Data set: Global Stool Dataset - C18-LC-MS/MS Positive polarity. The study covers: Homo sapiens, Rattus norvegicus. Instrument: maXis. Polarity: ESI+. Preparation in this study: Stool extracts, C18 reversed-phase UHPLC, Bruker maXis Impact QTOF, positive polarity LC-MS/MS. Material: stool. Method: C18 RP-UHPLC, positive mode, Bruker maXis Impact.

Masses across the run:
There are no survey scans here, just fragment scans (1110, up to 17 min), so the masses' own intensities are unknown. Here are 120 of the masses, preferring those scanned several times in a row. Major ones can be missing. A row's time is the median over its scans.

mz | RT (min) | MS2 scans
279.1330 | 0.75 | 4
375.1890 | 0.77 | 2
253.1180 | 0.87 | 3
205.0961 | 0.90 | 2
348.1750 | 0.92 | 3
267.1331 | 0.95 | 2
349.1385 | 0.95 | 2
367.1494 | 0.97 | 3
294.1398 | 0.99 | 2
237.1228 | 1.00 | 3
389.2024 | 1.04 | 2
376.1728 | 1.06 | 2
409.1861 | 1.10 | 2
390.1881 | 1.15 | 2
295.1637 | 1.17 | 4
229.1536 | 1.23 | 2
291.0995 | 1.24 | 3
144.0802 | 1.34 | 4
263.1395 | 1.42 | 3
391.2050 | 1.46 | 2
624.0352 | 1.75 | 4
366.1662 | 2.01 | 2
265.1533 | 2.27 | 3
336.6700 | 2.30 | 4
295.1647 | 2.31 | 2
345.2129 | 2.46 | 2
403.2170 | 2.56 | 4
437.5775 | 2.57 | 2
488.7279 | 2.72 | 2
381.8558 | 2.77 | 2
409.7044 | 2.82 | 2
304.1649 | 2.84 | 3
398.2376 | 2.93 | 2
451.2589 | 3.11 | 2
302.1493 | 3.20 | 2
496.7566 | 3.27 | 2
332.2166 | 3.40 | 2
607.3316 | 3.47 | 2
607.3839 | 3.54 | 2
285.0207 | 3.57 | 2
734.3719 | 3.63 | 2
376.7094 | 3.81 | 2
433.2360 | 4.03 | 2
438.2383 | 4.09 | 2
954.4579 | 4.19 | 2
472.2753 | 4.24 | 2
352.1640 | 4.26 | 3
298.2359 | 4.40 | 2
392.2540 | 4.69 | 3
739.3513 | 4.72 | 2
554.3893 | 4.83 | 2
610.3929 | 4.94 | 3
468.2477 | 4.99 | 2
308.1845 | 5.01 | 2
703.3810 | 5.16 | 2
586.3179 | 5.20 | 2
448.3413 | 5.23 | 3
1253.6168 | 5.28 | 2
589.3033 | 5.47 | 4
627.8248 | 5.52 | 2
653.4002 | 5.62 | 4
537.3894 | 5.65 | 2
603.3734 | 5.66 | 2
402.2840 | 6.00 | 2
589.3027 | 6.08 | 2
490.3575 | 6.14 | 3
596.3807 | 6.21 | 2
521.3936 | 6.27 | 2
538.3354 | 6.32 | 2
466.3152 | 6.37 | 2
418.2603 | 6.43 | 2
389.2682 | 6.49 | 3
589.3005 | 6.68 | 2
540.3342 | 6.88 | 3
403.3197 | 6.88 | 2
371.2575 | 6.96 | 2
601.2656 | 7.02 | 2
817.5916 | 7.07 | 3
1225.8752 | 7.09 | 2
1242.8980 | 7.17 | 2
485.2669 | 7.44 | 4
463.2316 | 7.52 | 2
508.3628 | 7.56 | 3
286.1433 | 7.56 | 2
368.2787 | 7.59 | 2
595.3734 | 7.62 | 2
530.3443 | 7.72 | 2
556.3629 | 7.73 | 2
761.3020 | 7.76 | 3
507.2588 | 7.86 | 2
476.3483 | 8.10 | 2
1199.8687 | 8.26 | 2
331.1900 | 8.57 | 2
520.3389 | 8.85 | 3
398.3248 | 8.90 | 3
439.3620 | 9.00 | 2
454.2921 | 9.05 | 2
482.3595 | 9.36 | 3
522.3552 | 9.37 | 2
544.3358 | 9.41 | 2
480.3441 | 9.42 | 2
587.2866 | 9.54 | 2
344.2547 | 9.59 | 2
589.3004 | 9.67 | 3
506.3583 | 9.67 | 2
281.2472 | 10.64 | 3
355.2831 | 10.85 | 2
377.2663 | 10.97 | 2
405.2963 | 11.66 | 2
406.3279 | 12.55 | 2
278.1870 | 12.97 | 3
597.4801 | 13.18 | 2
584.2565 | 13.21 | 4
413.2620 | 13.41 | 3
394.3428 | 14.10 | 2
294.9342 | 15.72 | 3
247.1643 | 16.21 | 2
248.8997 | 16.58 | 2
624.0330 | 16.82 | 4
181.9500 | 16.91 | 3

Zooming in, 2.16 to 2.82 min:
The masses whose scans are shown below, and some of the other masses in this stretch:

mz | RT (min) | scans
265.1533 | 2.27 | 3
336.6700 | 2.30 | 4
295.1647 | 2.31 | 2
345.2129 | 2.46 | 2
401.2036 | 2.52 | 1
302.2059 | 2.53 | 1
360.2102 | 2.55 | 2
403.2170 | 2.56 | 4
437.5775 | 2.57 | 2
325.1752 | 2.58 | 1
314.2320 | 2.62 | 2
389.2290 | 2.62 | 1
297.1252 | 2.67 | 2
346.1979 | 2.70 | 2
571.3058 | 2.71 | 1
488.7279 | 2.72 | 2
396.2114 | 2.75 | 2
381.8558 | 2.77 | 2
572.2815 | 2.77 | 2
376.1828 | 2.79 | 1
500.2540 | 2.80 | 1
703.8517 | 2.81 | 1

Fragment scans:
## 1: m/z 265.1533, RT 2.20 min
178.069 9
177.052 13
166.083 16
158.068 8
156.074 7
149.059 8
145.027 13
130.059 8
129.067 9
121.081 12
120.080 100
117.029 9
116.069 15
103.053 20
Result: Ion formula probably C14H21N2O3+. Estimated probability 0.55.
Annotated peaks: m/z 177.052 C10H9O3+ loss of C4H12N2; m/z 149.059 C9H9O2+ loss of C5H12N2O; m/z 145.027 C9H5O2+; m/z 120.080 C8H10N+ loss of C6H11NO3; m/z 117.029 C3H5N2O3+ loss of C11H16; m/z 116.069 C5H10NO2+ loss of C9H11NO; m/z 103.053 C8H7+ loss of C6H14N2O3

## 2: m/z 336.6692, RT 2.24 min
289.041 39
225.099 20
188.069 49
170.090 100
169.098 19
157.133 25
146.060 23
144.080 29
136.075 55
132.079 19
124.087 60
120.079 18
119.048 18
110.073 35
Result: Formula: undetermined. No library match.

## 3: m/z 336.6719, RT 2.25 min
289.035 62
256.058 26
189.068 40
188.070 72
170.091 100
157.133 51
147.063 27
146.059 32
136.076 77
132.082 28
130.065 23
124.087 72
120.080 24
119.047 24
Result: By mass alone: 130.065 C9H8N+, 120.080 C8H10N+. Often a marker: 130.065 (indole methylene), 120.080 (phenylalanine immonium); isomers are possible. Formula: undetermined. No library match.

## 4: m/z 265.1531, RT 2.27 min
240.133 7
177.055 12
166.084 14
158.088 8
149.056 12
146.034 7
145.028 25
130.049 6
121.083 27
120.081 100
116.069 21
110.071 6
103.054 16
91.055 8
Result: Ion C14H21N2O3+, likely [M+H]+ of C14H20N2O3; structure open. A better scan would help confirm this. Estimated probability 0.77.
Annotated peaks: m/z 177.055 C10H9O3+ loss of C4H12N2; m/z 166.084 C9H12NO2+ loss of C5H9NO; m/z 145.028 C9H5O2+; m/z 130.049 C5H8NO3+ loss of C9H13N; m/z 120.081 C8H10N+ loss of C6H11NO3; m/z 116.069 C5H10NO2+ loss of C9H11NO; m/z 103.054 C8H7+ loss of C6H14N2O3

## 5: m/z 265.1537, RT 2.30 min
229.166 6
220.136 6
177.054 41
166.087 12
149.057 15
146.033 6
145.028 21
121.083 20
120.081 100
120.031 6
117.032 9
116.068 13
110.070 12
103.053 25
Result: Ion C14H21N2O3+, likely [M+H]+ of C14H20N2O3; structure open. Estimated probability 0.78. Class: Carboxylic acids and derivatives.
Annotated peaks: m/z 177.054 C10H9O3+ loss of C4H12N2; m/z 145.028 C9H5O2+; m/z 120.081 C8H10N+ loss of C6H11NO3; m/z 117.032 C8H5O+ loss of C6H16N2O2; m/z 103.053 C8H7+ loss of C6H14N2O3
Possible structures for C14H20N2O3 [M+H]+ (probability): 2-(butylcarbamoylamino)-3-phenylpropanoic acid, CCCCNC(=O)NC(Cc1ccccc1)C(=O)O 0.15; Phenamide, CC(C)(N)CC(=O)NC(Cc1ccccc1)C(=O)O 0.05; 2-(butan-2-ylcarbamoylamino)-3-phenylpropanoic acid, CCC(C)NC(=O)NC(Cc1ccccc1)C(=O)O 0.03; not listed 0.77

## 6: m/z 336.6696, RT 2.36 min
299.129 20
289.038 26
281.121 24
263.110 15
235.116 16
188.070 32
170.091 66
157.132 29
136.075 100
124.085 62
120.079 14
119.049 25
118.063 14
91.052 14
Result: Formula: undetermined. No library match.

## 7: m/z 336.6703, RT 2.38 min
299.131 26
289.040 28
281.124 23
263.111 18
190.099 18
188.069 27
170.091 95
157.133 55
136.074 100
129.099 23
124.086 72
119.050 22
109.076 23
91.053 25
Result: By mass alone: 109.076 C6H9N2+. Formula: undetermined. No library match.

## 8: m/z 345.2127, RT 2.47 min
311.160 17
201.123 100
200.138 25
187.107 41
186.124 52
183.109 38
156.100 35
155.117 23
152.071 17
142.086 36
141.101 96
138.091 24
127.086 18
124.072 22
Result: Ion C15H29N4O5+, likely [M+H]+ of C15H28N4O5; structure open. Estimated probability 0.94.
Annotated peaks: m/z 201.123 C9H17N2O3+ loss of C6H12N2O2; m/z 200.138 C9H18N3O2+ loss of C6H11NO3; m/z 187.107 C8H15N2O3+ loss of C7H14N2O2; m/z 183.109 C4H15N4O4+ loss of C11H14O; m/z 156.100 C8H14NO2+ loss of C7H15N3O3; m/z 155.117 C8H15N2O+ loss of C7H14N2O4; m/z 142.086 C7H12NO2+; m/z 141.101 C7H13N2O+; m/z 138.091 C8H12NO+; m/z 127.086 C6H11N2O+

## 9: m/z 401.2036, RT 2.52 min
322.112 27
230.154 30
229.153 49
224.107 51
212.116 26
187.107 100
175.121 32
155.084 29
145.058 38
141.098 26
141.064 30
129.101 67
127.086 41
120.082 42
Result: Ion formula probably C17H29N4O7+. A better scan would help confirm this. Estimated probability 0.73.
Annotated peaks: m/z 322.112 C15H18N2O6+•; m/z 229.153 C11H21N2O3+ loss of C6H8N2O4; m/z 224.107 C15H14NO+; m/z 212.116 C13H14N3+; m/z 187.107 C8H15N2O3+; m/z 175.121 C11H15N2+; m/z 155.084 C12H11+; m/z 129.101 C6H13N2O+; m/z 127.086 C6H11N2O+

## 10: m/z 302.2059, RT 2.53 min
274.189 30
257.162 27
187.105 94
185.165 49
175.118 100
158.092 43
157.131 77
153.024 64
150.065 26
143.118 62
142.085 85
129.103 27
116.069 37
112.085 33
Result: Ion formula probably C14H28N3O4+. A better scan would help confirm this.

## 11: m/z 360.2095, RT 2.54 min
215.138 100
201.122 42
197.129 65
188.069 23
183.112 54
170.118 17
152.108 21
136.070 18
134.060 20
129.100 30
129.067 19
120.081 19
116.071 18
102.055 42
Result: Ion formula probably C16H30N3O6+. A better scan would help confirm this. Estimated probability 0.75.
Annotated peaks: m/z 215.138 C10H19N2O3+ loss of C6H11NO3; m/z 201.122 C9H17N2O3+ loss of C7H13NO3; m/z 197.129 C10H17N2O2+ loss of C6H13NO4; m/z 188.069 C11H10NO2+; m/z 183.112 C9H15N2O2+ loss of C7H15NO4; m/z 134.060 C8H8NO+; m/z 120.081 C8H10N+; m/z 116.071 C5H10NO2+; m/z 102.055 C4H8NO2+
Possible structures for C16H29N3O6 [M+H]+ (probability): Leu-Glu-Val, CC(C)CC(N)C(=O)NC(CCC(=O)O)C(=O)NC(C(=O)O)C(C)C 0.10; Val-Glu-Ile, CCC(C)C(NC(=O)C(CCC(=O)O)NC(=O)C(N)C(C)C)C(=O)O 0.06; Glu-Val-Leu, CC(C)CC(NC(=O)C(NC(=O)C(N)CCC(=O)O)C(C)C)C(=O)O 0.05; Ile-Glu-Val, CCC(C)C(N)C(=O)NC(CCC(=O)O)C(=O)NC(C(=O)O)C(C)C 0.05; not listed 0.74

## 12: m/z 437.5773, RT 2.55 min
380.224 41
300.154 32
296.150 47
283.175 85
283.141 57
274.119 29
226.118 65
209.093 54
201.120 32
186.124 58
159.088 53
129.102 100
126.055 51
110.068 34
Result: By mass alone: 129.102 C6H13N2O+, 126.055 C6H8NO2+. Formula: undetermined. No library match.

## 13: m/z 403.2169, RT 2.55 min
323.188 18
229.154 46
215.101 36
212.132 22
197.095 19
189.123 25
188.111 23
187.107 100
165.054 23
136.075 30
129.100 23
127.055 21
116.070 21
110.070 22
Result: By mass alone: 116.070 C5H10NO2+. Formula: undetermined. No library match.

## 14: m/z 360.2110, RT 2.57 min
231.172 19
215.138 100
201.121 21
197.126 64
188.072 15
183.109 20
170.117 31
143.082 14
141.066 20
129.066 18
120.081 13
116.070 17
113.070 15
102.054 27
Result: Ion C16H30N3O6+, likely [M+H]+ of C16H29N3O6; structure open. A better scan would help confirm this. Estimated probability 0.92.
Annotated peaks: m/z 231.172 C14H21N3+•; m/z 215.138 C10H19N2O3+ loss of C6H11NO3; m/z 201.121 C9H17N2O3+ loss of C7H13NO3; m/z 170.117 C9H16NO2+ loss of C7H14N2O4; m/z 143.082 C6H11N2O2+; m/z 141.066 C6H9N2O2+; m/z 129.066 C5H9N2O2+; m/z 116.070 C5H10NO2+; m/z 113.070 C5H9N2O+; m/z 102.054 C4H8NO2+

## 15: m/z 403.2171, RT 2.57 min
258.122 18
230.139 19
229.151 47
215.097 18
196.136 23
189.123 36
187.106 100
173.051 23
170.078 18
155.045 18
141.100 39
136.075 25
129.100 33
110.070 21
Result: By mass alone: 136.075 C8H10NO+, 110.070 C5H8N3+. Often a marker: 136.075 (tyrosine immonium), 110.070 (histidine immonium); isomers are possible. Formula: undetermined. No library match.

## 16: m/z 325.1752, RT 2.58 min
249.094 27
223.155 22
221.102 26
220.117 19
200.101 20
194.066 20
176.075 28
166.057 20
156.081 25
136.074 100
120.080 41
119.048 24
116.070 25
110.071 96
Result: Ion formula probably C16H25N2O5+. A better scan would help confirm this.

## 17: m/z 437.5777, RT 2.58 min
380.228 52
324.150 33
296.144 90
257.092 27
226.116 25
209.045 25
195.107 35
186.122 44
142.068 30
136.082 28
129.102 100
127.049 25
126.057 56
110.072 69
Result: By mass alone: 129.102 C6H13N2O+, 127.049 C5H7N2O2+. Formula: undetermined. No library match.

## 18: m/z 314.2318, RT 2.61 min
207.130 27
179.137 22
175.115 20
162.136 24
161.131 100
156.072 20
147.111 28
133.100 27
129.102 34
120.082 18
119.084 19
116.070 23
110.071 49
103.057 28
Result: Ion formula probably C17H32NO4+. Much of the strong signal is not assigned to this ion.

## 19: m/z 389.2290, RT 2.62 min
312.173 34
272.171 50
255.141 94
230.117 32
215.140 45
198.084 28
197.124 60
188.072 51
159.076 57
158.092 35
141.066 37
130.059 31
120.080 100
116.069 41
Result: By mass alone: 120.080 C8H10N+, 116.069 C5H10NO2+. Often a marker: 120.080 (phenylalanine immonium); isomers are possible. Formula: undetermined. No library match.

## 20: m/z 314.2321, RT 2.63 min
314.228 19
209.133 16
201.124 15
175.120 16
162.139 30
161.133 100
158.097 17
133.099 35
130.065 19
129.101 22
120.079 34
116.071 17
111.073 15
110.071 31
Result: Ion formula probably C17H32NO4+. A better scan would help confirm this.

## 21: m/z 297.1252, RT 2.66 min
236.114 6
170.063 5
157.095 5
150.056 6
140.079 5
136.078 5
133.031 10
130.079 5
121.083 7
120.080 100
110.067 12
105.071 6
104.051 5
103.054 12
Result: Ion C14H21N2O3S+, likely [M+H]+ of C14H20N2O3S; structure open. A better scan would help confirm this. Estimated probability 0.78.
Annotated peaks: m/z 170.063 C8H12NOS+ loss of C6H9NO2; m/z 136.078 C5H14NOS+ loss of C9H7NO2; m/z 133.031 C5H9O2S+ loss of C9H12N2O; m/z 120.080 C8H10N+ loss of C6H11NO3S; m/z 103.054 C8H7+ loss of C6H14N2O3S

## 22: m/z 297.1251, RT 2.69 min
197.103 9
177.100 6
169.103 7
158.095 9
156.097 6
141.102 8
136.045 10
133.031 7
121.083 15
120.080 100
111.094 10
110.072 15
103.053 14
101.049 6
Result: Ion formula probably C14H21N2O3S+. Estimated probability 0.54.
Annotated peaks: m/z 169.103 C10H17S+ loss of C4H4N2O3; m/z 158.095 C11H12N+ loss of C3H9NO3S; m/z 141.102 C7H13N2O+ loss of C7H8O2S; m/z 133.031 C5H9O2S+ loss of C9H12N2O; m/z 120.080 C8H10N+ loss of C6H11NO3S; m/z 103.053 C8H7+ loss of C6H14N2O3S

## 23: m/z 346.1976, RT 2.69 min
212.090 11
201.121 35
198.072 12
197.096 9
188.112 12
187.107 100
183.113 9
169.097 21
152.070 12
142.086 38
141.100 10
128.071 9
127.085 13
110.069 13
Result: Ion formula probably C15H28N3O6+. Estimated probability 0.52.
Annotated peaks: m/z 212.090 C10H14NO4+ loss of C5H14N2O2; m/z 201.121 C9H17N2O3+ loss of C6H11NO3; m/z 198.072 C4H12N3O6+ loss of C11H16; m/z 197.096 C14H13O+; m/z 187.107 C8H15N2O3+ loss of C7H13NO3; m/z 169.097 C8H13N2O2+ loss of C7H15NO4; m/z 152.070 C8H10NO2+ loss of C7H18N2O4; m/z 142.086 C7H12NO2+; m/z 128.071 C6H10NO2+
Possible structures for C15H27N3O6 [M+H]+ (probability): Val-Asp-Ile, CCC(C)C(NC(=O)C(CC(=O)O)NC(=O)C(N)C(C)C)C(=O)O 0.21; Leu-Asp-Val, CC(C)CC(N)C(=O)NC(CC(=O)O)C(=O)NC(C(=O)O)C(C)C 0.04; Asp-Val-Leu, CC(C)CC(NC(=O)C(NC(=O)C(N)CC(=O)O)C(C)C)C(=O)O 0.03; not listed 0.72

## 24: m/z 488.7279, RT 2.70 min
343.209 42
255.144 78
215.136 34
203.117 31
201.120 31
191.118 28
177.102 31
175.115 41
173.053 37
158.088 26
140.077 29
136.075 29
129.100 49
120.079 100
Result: By mass alone: 136.075 C8H10NO+. Often a marker: 136.075 (tyrosine immonium); isomers are possible. Formula: undetermined. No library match.

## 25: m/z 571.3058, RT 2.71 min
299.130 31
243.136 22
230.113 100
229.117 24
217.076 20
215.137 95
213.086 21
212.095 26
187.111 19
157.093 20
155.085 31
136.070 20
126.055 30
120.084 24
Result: Ion C25H43N6O9+, likely [M+H]+ of C25H42N6O9; structure open. A better scan would help confirm this. Estimated probability 0.86.
Annotated peaks: m/z 229.117 C10H17N2O4+; m/z 215.137 C10H19N2O3+; m/z 213.086 C9H13N2O4+; m/z 187.111 C13H15O+; m/z 155.085 C12H11+; m/z 126.055 C6H8NO2+
Possible structures for C25H42N6O9 [M+H]+ (probability): CCC(C)C(NC(=O)C(N)CCC(=O)O)C(=O)NC(C(=O)N1CCCC1C(=O)NC(CC(N)=O)C(=O)O)C(C)C 0.40; not listed 0.60

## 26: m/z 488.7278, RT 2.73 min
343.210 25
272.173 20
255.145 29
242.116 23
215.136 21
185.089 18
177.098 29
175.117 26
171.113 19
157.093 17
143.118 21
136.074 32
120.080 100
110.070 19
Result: By mass alone: 143.118 C7H15N2O+, 120.080 C8H10N+, 110.070 C5H8N3+. Often a marker: 120.080 (phenylalanine immonium), 110.070 (histidine immonium); isomers are possible. Formula: undetermined. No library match.

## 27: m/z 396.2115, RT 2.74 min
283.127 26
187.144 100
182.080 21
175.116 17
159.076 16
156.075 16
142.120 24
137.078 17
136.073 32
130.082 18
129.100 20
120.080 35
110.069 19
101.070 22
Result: Ion C19H30N3O6+, likely [M+H]+ of C19H29N3O6; structure open. Estimated probability 0.87. Class: Polypeptides. A better scan would help confirm this.
Annotated peaks: m/z 283.127 C13H19N2O5+ loss of C6H11NO; m/z 187.144 C9H19N2O2+; m/z 182.080 C9H12NO3+; m/z 159.076 C6H11N2O3+; m/z 156.075 C6H10N3O2+; m/z 120.080 C8H10N+; m/z 101.070 C4H9N2O+
Possible structures for C19H29N3O6 [M+H]+ (probability): Thr-Ile-Tyr, CCC(C)C(NC(=O)C(N)C(C)O)C(=O)NC(Cc1ccc(O)cc1)C(=O)O 0.06; Thr-Leu-Tyr, CC(C)CC(NC(=O)C(N)C(C)O)C(=O)NC(Cc1ccc(O)cc1)C(=O)O 0.06; not listed 0.88

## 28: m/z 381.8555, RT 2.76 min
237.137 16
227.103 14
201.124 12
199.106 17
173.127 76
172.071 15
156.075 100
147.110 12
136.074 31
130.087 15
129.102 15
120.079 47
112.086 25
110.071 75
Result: By mass alone: 156.075 C6H10N3O2+, 129.102 C6H13N2O+, 120.079 C8H10N+, 112.086 C5H10N3+. Often a marker: 120.079 (phenylalanine immonium); isomers are possible. Formula: undetermined. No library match.

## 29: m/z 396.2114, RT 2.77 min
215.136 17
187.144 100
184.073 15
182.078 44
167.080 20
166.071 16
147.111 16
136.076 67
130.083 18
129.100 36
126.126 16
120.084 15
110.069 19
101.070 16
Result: Ion formula probably C19H30N3O6+. Estimated probability 0.59.
Annotated peaks: m/z 187.144 C9H19N2O2+; m/z 167.080 C8H11N2O2+; m/z 166.071 C5H12NO5+; m/z 136.076 C8H10NO+; m/z 129.100 C6H13N2O+; m/z 126.126 C8H16N+; m/z 101.070 C4H9N2O+

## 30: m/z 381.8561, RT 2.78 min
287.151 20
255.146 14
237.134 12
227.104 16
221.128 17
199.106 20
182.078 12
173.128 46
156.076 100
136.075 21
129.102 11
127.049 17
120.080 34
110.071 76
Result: By mass alone: 129.102 C6H13N2O+, 127.049 C5H7N2O2+, 120.080 C8H10N+. Often a marker: 120.080 (phenylalanine immonium); isomers are possible. Formula: undetermined. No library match.

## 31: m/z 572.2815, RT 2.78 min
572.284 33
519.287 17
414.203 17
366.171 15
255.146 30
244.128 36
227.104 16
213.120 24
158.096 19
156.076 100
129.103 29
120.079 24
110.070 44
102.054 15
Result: By mass alone: 158.096 C11H12N+, 129.103 C6H13N2O+, 120.079 C8H10N+, 110.070 C5H8N3+, 102.054 C4H8NO2+. Often a marker: 120.079 (phenylalanine immonium), 110.070 (histidine immonium); isomers are possible. Formula: undetermined. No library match.

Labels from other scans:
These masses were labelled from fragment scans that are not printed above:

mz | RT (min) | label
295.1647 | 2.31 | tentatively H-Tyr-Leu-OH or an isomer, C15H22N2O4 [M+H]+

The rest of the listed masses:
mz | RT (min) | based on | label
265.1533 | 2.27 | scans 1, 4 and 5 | probably C14H20N2O3 [M+H]+
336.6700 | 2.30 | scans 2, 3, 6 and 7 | unknown
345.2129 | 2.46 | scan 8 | probably C15H28N4O5 [M+H]+
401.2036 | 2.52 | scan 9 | tentatively C17H29N4O7+
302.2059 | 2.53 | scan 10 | tentatively C14H28N3O4+
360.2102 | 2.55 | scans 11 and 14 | probably C16H29N3O6 [M+H]+
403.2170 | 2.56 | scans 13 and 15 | unknown
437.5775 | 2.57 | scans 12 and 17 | unknown
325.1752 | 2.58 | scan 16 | tentatively C16H25N2O5+
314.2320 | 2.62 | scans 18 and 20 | tentatively C17H32NO4+ (the spectrum may be mixed)
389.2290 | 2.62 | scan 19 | unknown
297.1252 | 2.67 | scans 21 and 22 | probably C14H20N2O3S [M+H]+
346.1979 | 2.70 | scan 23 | tentatively C15H28N3O6+
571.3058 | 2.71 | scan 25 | probably C25H42N6O9 [M+H]+
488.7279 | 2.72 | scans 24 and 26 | unknown
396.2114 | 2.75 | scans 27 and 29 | probably C19H29N3O6 [M+H]+
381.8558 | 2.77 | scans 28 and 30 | unknown
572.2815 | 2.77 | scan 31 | unknown
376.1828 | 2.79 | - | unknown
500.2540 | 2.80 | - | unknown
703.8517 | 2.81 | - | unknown